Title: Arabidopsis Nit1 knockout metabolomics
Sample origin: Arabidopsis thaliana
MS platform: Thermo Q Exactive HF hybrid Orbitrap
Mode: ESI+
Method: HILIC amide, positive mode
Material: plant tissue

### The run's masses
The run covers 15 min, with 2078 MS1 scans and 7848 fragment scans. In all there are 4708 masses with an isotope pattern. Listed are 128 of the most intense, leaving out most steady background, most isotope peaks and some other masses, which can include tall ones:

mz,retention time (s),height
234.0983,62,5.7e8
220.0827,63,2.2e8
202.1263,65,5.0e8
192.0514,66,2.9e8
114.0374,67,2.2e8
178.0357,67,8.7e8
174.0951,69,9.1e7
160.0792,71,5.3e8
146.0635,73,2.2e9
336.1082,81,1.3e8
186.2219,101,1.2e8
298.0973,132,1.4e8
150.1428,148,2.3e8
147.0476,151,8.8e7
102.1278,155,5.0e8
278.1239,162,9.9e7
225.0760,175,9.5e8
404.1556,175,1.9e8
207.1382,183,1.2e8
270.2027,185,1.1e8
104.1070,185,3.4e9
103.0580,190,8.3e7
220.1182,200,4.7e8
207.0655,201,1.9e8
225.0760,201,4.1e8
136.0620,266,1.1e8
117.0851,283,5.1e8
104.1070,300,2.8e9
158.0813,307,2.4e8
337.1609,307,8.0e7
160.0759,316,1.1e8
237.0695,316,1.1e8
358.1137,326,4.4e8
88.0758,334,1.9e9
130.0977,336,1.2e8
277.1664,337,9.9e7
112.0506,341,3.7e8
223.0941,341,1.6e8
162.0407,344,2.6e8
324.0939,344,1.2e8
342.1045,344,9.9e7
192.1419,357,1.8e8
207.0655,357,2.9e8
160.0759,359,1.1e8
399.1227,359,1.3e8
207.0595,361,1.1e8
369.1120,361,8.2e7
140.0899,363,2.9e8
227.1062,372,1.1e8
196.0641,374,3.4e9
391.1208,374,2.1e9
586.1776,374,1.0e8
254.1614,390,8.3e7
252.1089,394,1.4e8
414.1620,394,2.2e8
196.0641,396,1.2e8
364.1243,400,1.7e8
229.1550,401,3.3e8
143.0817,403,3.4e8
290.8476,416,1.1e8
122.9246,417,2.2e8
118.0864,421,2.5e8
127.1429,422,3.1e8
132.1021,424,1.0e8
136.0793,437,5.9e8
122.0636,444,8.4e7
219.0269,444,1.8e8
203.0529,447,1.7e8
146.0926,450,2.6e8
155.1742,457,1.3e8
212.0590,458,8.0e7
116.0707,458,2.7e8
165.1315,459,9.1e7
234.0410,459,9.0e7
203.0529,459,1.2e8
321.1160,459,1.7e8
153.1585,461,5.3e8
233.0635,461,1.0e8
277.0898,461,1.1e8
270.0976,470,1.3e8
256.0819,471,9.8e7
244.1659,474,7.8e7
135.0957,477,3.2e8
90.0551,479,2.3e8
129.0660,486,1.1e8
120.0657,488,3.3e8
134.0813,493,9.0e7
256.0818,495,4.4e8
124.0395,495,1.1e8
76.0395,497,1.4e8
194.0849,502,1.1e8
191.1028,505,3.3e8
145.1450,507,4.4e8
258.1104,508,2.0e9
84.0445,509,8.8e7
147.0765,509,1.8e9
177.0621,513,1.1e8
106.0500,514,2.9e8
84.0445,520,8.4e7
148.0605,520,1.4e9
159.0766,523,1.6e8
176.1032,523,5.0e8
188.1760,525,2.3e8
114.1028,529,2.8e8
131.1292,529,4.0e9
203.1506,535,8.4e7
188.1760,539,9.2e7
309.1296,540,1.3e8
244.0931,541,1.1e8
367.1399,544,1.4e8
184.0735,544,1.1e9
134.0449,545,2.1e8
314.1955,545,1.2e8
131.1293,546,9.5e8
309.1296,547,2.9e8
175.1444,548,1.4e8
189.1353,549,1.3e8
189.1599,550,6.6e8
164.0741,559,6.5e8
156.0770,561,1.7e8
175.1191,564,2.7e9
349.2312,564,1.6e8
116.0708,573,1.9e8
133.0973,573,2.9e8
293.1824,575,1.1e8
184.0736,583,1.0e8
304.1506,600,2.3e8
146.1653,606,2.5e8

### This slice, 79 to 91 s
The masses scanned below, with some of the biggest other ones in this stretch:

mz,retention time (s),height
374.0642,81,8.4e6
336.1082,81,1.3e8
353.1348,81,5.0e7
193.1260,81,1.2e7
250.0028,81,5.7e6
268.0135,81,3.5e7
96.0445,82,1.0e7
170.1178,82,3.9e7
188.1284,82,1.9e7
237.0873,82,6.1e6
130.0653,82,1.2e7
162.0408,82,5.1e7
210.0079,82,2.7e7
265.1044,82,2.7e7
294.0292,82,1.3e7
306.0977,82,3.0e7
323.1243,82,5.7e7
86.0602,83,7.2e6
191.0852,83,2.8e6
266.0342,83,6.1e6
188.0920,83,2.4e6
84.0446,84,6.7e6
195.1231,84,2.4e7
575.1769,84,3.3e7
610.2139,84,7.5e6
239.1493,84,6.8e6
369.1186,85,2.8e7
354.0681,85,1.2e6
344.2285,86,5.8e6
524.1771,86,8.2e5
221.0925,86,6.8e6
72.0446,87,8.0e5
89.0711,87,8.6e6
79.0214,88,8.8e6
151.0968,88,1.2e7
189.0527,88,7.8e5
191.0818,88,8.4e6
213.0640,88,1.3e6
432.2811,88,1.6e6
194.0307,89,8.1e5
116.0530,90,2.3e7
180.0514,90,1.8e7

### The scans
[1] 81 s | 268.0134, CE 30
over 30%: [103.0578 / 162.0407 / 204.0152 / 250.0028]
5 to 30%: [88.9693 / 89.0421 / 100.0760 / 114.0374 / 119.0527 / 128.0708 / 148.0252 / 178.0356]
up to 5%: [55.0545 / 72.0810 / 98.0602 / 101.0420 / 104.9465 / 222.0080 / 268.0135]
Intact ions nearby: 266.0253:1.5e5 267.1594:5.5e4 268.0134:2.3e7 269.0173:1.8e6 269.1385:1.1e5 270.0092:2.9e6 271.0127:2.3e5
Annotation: Likely formula C8H13NO3S3 ([M+H]+, ion C8H14NO3S3+).
Annotated peaks:
  m/z 88.9693 C2HO2S+
  m/z 89.0421 C4H9S+
  m/z 100.0760 C5H10NO+
  m/z 103.0578 C5H11S+
  m/z 104.9465 C2HOS2+
  m/z 114.0374 C5H8NS+
  m/z 119.0527 C5H11OS+
  m/z 128.0708 C6H10NO2+
  m/z 148.0252 C5H10NS2+
  m/z 162.0407 C6H12NS2+
  m/z 178.0356 C6H12NOS2+
  m/z 204.0152 C7H10NO2S2+
  m/z 250.0028 C8H12NO2S3+
  m/z 268.0135 C8H14NO3S3+ precursor

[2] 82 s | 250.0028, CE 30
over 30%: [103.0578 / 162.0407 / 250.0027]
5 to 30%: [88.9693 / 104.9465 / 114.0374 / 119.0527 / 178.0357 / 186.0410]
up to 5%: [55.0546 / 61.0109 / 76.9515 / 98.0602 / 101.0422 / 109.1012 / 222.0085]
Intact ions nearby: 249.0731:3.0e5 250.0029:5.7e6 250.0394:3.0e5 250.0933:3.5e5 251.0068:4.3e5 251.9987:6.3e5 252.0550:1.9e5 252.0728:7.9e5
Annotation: Elutes with scan 1, and together they fit one molecule, C8H13NO3S3, as [M+H]+ there and [M+H-H2O]+ here. So this ion is probably C8H12NO2S3+.
Annotated peaks:
  m/z 88.9693 C2HO2S+
  m/z 103.0578 C5H11S+
  m/z 104.9465 C2HOS2+
  m/z 114.0374 C5H8NS+
  m/z 119.0527 C5H11OS+
  m/z 162.0407 C6H12NS2+
  m/z 178.0357 C6H12NOS2+
  m/z 186.0410 C8H12NS2+
  m/z 250.0027 C8H12NO2S3+ precursor

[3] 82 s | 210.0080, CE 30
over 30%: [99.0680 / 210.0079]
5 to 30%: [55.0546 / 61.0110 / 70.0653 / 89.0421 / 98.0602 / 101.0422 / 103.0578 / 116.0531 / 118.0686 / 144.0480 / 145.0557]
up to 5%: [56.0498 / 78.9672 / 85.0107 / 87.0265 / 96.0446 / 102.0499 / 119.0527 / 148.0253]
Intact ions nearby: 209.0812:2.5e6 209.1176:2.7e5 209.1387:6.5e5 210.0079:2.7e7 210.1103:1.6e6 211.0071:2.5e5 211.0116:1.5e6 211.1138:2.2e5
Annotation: Small ions: 70.0653 C4H8N+, 55.0546 C4H7+.

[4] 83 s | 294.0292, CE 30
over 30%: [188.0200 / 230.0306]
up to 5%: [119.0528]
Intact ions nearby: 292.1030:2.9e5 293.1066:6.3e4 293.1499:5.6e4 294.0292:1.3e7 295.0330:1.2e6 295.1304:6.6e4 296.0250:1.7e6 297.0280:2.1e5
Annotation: Best ion formula, uncertain: C10H16NO3S3+.
Annotated peaks:
  m/z 119.0528 C5H11OS+
  m/z 188.0200 C7H10NOS2+
  m/z 230.0306 C9H12NO2S2+

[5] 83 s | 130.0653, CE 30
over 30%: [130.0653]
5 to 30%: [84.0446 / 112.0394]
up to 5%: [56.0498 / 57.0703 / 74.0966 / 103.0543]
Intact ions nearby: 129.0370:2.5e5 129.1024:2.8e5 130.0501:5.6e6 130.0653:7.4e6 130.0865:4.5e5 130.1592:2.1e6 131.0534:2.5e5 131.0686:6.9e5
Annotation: Best ion formula, uncertain: C9H8N+. The spectrum may be mixed.

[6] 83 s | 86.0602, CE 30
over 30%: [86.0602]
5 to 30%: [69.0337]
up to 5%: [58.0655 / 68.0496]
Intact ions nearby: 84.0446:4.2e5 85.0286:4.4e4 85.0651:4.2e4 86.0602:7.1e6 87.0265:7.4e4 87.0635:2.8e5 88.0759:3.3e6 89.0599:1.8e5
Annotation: [M+H]+ of C4H7NO; a weak lead is 2-Pyrrolidinone, OC1=NCCC1 or something close to it.
Possible structures (probability):
  2-Pyrrolidinone, OC1=NCCC1 as [M+H]+ 0.33
  gamma-Aminobutyric acid, NCCCC(=O)O as [M+H-H2O]+ 0.05
  other 0.62
Annotated peaks:
  m/z 58.0655 C3H8N+
  m/z 68.0496 C4H6N+
  m/z 69.0337 C4H5O+
  m/z 86.0602 C4H8NO+ precursor

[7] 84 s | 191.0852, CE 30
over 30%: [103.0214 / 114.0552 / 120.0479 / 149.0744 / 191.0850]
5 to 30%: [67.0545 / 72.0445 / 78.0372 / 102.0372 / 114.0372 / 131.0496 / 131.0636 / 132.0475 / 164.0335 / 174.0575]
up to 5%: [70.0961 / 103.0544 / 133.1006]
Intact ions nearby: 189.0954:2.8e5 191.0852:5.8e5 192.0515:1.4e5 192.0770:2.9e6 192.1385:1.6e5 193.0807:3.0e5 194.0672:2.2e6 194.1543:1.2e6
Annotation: Composition C7H15N2O2S+; not identified further.
Annotated peaks:
  m/z 67.0545 C5H7+
  m/z 72.0445 C3H6NO+
  m/z 78.0372 C2H8NS+
  m/z 102.0372 C4H8NS+
  m/z 103.0214 C4H7OS+
  m/z 114.0372 C5H8NS+
  m/z 114.0552 C5H8NO2+
  m/z 120.0479 C4H10NOS+
  m/z 131.0636 C5H11N2S+
  m/z 132.0475 C5H10NOS+
  m/z 149.0744 C5H13N2OS+
  m/z 191.0850 C7H15N2O2S+ precursor

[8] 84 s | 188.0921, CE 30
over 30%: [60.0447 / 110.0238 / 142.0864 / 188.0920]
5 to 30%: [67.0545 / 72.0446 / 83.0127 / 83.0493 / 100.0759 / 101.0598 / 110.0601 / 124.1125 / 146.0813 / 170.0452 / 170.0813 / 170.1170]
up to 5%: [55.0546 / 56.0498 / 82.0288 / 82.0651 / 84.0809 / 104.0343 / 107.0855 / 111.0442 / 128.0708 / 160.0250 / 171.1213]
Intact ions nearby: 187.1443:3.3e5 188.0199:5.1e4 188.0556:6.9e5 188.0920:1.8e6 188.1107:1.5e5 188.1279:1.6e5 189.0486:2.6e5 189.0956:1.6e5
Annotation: Composition C8H14NO4+; not identified further.
Annotated peaks:
  m/z 55.0546 C4H7+
  m/z 60.0447 C2H6NO+
  m/z 67.0545 C5H7+
  m/z 72.0446 C3H6NO+
  m/z 82.0651 C5H8N+
  m/z 83.0127 C4H3O2+
  m/z 83.0493 C5H7O+
  m/z 84.0809 C5H10N+
  m/z 100.0759 C5H10NO+
  m/z 101.0598 C5H9O2+
  m/z 110.0238 C5H4NO2+
  m/z 110.0601 C6H8NO+
  m/z 111.0442 C6H7O2+
  m/z 128.0708 C6H10NO2+
  m/z 142.0864 C7H12NO2+
  m/z 146.0813 C6H12NO3+
  m/z 170.0813 C8H12NO3+
  m/z 188.0920 C8H14NO4+ precursor

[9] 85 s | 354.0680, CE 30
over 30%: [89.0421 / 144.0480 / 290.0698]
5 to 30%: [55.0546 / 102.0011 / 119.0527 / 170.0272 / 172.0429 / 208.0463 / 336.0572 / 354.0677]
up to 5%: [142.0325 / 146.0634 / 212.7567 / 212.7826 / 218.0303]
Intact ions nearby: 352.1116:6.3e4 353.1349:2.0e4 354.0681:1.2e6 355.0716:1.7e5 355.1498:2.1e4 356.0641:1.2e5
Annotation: Neutral losses: H2O to 336.0572. Candidate ion formulas, none certain: C12H20NO7S2+, score 0.55. The first would be C12H19NO7S2 as [M+H]+. If C12H20NO7S2+: assigned ions: 336.0572 C12H18NO6S2+, 290.0698 C11H16NO6S+, 172.0429 C7H10NO2S+, 170.0272 C7H8NO2S+, 144.0480 C6H10NOS+, 119.0527 C5H11OS+, 102.0011 C3H4NOS+, 89.0421 C4H9S+, 55.0546 C4H7+.

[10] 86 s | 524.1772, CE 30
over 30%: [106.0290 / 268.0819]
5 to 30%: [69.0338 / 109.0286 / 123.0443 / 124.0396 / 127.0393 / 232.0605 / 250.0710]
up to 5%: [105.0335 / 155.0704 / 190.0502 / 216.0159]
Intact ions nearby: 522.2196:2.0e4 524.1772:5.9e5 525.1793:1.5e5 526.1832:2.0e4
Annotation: Composition C24H30NO12+; not identified further.
Annotated peaks:
  m/z 69.0338 C4H5O+
  m/z 106.0290 C6H4NO+
  m/z 109.0286 C6H5O2+
  m/z 123.0443 C7H7O2+
  m/z 124.0396 C6H6NO2+
  m/z 127.0393 C6H7O3+
  m/z 155.0704 C8H11O3+
  m/z 190.0502 C10H8NO3+
  m/z 232.0605 C12H10NO4+
  m/z 250.0710 C12H12NO5+
  m/z 268.0819 C12H14NO6+

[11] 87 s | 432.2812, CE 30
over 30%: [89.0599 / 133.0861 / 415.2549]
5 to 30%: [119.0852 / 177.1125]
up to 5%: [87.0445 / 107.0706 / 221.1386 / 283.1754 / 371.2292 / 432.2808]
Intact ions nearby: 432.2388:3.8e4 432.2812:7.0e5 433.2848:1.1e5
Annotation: [M+NH4]+ of C18H38O10, probably Nonaethylene glycol, OCCOCCOCCOCCOCCOCCOCCOCCOCCO. Class: Organooxygen compounds.
Possible structures for C18H38O10 [M+NH4]+ (probability):
  Nonaethylene glycol, OCCOCCOCCOCCOCCOCCOCCOCCOCCO 0.88
  other 0.12
Annotated peaks:
  m/z 89.0599 C4H9O2+ from *CCOCCO
  m/z 119.0852 C9H11+
  m/z 133.0861 C6H13O3+ from *CCOCCOCCO
  m/z 177.1125 C8H17O4+ from *CCOCCOCCOCCO
  m/z 221.1386 C10H21O5+ from *CCOCCOCCOCCOCCO
  m/z 415.2549 C18H39O10+
  m/z 432.2808 C18H42NO10+ precursor

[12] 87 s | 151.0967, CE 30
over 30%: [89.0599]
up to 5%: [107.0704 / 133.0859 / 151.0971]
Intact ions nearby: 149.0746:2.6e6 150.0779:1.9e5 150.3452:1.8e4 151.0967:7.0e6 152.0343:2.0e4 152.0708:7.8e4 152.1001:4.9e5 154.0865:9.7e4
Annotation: [M+H]+ of C6H14O4, probably Triethylene glycol, OCCOCCOCCO. Class: Organooxygen compounds.
Possible structures for C6H14O4 [M+H]+ (probability):
  Triethylene glycol, OCCOCCOCCO 0.73
  other 0.27
Annotated peaks:
  m/z 89.0599 C4H9O2+ from *CCOCCO
  m/z 151.0971 C6H15O4+ precursor

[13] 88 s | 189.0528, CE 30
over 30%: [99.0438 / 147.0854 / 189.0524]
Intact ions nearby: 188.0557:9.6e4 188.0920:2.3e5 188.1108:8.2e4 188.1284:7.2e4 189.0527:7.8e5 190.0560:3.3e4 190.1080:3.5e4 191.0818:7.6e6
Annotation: Elutes with scan 12, and together they fit one molecule, C6H14O4, as [M+H]+ there and [M+K]+ here. [M+K]+ of C6H14O4, probably Triethylene glycol, OCCOCCOCCO. This ion alone may not settle the call.
Annotated peaks:
  m/z 99.0438 C5H7O2+
  m/z 189.0524 C6H14KO4+ precursor

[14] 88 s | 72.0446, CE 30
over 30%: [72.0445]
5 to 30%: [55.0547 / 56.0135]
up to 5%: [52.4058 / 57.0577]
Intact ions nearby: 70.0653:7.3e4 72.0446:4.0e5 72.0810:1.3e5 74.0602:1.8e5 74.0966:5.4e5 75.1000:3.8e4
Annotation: Likely formula C3H5NO ([M+H]+, ion C3H6NO+).

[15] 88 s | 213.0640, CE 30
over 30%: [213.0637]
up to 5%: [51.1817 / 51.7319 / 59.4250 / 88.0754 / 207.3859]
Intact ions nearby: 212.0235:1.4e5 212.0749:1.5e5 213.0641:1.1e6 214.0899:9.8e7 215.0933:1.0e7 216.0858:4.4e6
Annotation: Composition C10H10N2NaO2+; not identified further. This ion alone may not settle the call.

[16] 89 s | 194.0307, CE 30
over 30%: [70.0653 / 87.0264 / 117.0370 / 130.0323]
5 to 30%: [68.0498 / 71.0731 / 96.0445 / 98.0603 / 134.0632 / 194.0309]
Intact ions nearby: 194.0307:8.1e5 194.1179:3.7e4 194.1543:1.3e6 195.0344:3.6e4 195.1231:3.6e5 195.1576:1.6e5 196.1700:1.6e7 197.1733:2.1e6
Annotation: Best ion formula, uncertain: C6H12NO2S2+. The spectrum may be mixed.
Possible structures for C6H11NO2S2 [M+H]+ (probability):
  C[S+]([O-])C=CCCNC(=O)S (in silico) 0.14
  other 0.86
Annotated peaks:
  m/z 68.0498 C4H6N+
  m/z 70.0653 C4H8N+
  m/z 87.0264 C4H7S+
  m/z 96.0445 C5H6NO+
  m/z 98.0603 C5H8NO+
  m/z 117.0370 C5H9OS+
  m/z 130.0323 C5H8NOS+
  m/z 134.0632 C5H12NOS+
  m/z 194.0309 C6H12NO2S2+ precursor

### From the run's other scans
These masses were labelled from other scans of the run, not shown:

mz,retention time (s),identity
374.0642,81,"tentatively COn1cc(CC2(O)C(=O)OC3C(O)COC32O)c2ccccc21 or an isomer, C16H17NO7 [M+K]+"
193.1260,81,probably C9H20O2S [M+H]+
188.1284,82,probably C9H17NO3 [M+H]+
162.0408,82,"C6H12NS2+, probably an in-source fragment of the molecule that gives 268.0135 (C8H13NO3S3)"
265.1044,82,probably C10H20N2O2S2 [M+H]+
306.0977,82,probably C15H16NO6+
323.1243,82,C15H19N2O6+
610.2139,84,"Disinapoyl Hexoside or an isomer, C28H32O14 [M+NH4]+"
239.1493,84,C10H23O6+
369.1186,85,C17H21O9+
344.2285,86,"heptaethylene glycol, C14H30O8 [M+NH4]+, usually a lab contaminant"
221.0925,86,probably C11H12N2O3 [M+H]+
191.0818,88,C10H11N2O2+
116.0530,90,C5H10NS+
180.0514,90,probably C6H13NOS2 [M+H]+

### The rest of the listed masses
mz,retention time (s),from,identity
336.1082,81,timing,probably [M+H]+ of the molecule that gives 374.0642 (tentatively COn1cc(CC2(O)C(=O)OC3C(O)COC32O)c2ccccc21 or an isomer)
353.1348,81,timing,probably [M+NH4]+ of the molecule that gives 374.0642 (tentatively COn1cc(CC2(O)C(=O)OC3C(O)COC32O)c2ccccc21 or an isomer)
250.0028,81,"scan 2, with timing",probably [M+H-H2O]+ of the molecule that gives 268.0135 (C8H13NO3S3)
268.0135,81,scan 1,probably C8H13NO3S3 [M+H]+
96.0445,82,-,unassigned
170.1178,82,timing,probably [M+H-H2O]+ of the molecule that gives 188.1284 (C9H17NO3)
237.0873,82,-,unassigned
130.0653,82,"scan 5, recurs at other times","tentatively C9H8N+ (the spectrum may be mixed) (perhaps background, or a peak's tail)"
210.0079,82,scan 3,unassigned
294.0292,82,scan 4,tentatively C10H16NO3S3+
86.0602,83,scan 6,"tentatively 2-Pyrrolidinone or an isomer, C4H7NO [M+H]+"
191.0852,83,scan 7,C7H15N2O2S+
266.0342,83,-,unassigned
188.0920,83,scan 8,C8H14NO4+
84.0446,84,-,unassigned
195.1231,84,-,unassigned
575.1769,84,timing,probably [M+H-H2O]+ of the molecule that gives 610.2139 (Disinapoyl Hexoside or an isomer)
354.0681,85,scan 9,unassigned
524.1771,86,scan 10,C24H30NO12+
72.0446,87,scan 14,probably C3H5NO [M+H]+
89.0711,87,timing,probably [M+NH4]+ of the molecule that gives 72.0446 (C3H5NO)
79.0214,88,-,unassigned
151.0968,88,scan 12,"likely Triethylene glycol, C6H14O4 [M+H]+, usually a lab contaminant"
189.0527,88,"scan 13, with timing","probably [M+K]+ of the molecule that gives 151.0968 (likely Triethylene glycol), usually a lab contaminant"
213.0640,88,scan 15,probably C10H10N2NaO2+
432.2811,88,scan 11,"likely Nonaethylene glycol, C18H38O10 [M+NH4]+, usually a lab contaminant"
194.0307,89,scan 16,tentatively C6H12NO2S2+ (the spectrum may be mixed)

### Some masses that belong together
- At 81 s, 3 masses probably come from one molecule, tentatively COn1cc(CC2(O)C(=O)OC3C(O)COC32O)c2ccccc21 or an isomer (C16H17NO7): 374.0642 [M+K]+, 336.1082 [M+H]+ and 353.1348 [M+NH4]+.
- At 81 s, 3 masses probably come from one molecule, C8H13NO3S3: 268.0135 [M+H]+, 250.0028 [M+H-H2O]+ and 162.0408 fragment.
- At 82 s, 2 masses probably come from one molecule, C9H17NO3: 188.1284 [M+H]+ and 170.1178 [M+H-H2O]+.
- At 84 s, 2 masses probably come from one molecule, Disinapoyl Hexoside or an isomer (C28H32O14): 610.2139 [M+NH4]+ and 575.1769 [M+H-H2O]+.
- At 87 s, 2 masses probably come from one molecule, C3H5NO: 72.0446 [M+H]+ and 89.0711 [M+NH4]+.
- At 88 s, 2 masses probably come from one molecule, likely Triethylene glycol (C6H14O4), usually a lab contaminant: 151.0968 [M+H]+ and 189.0527 [M+K]+.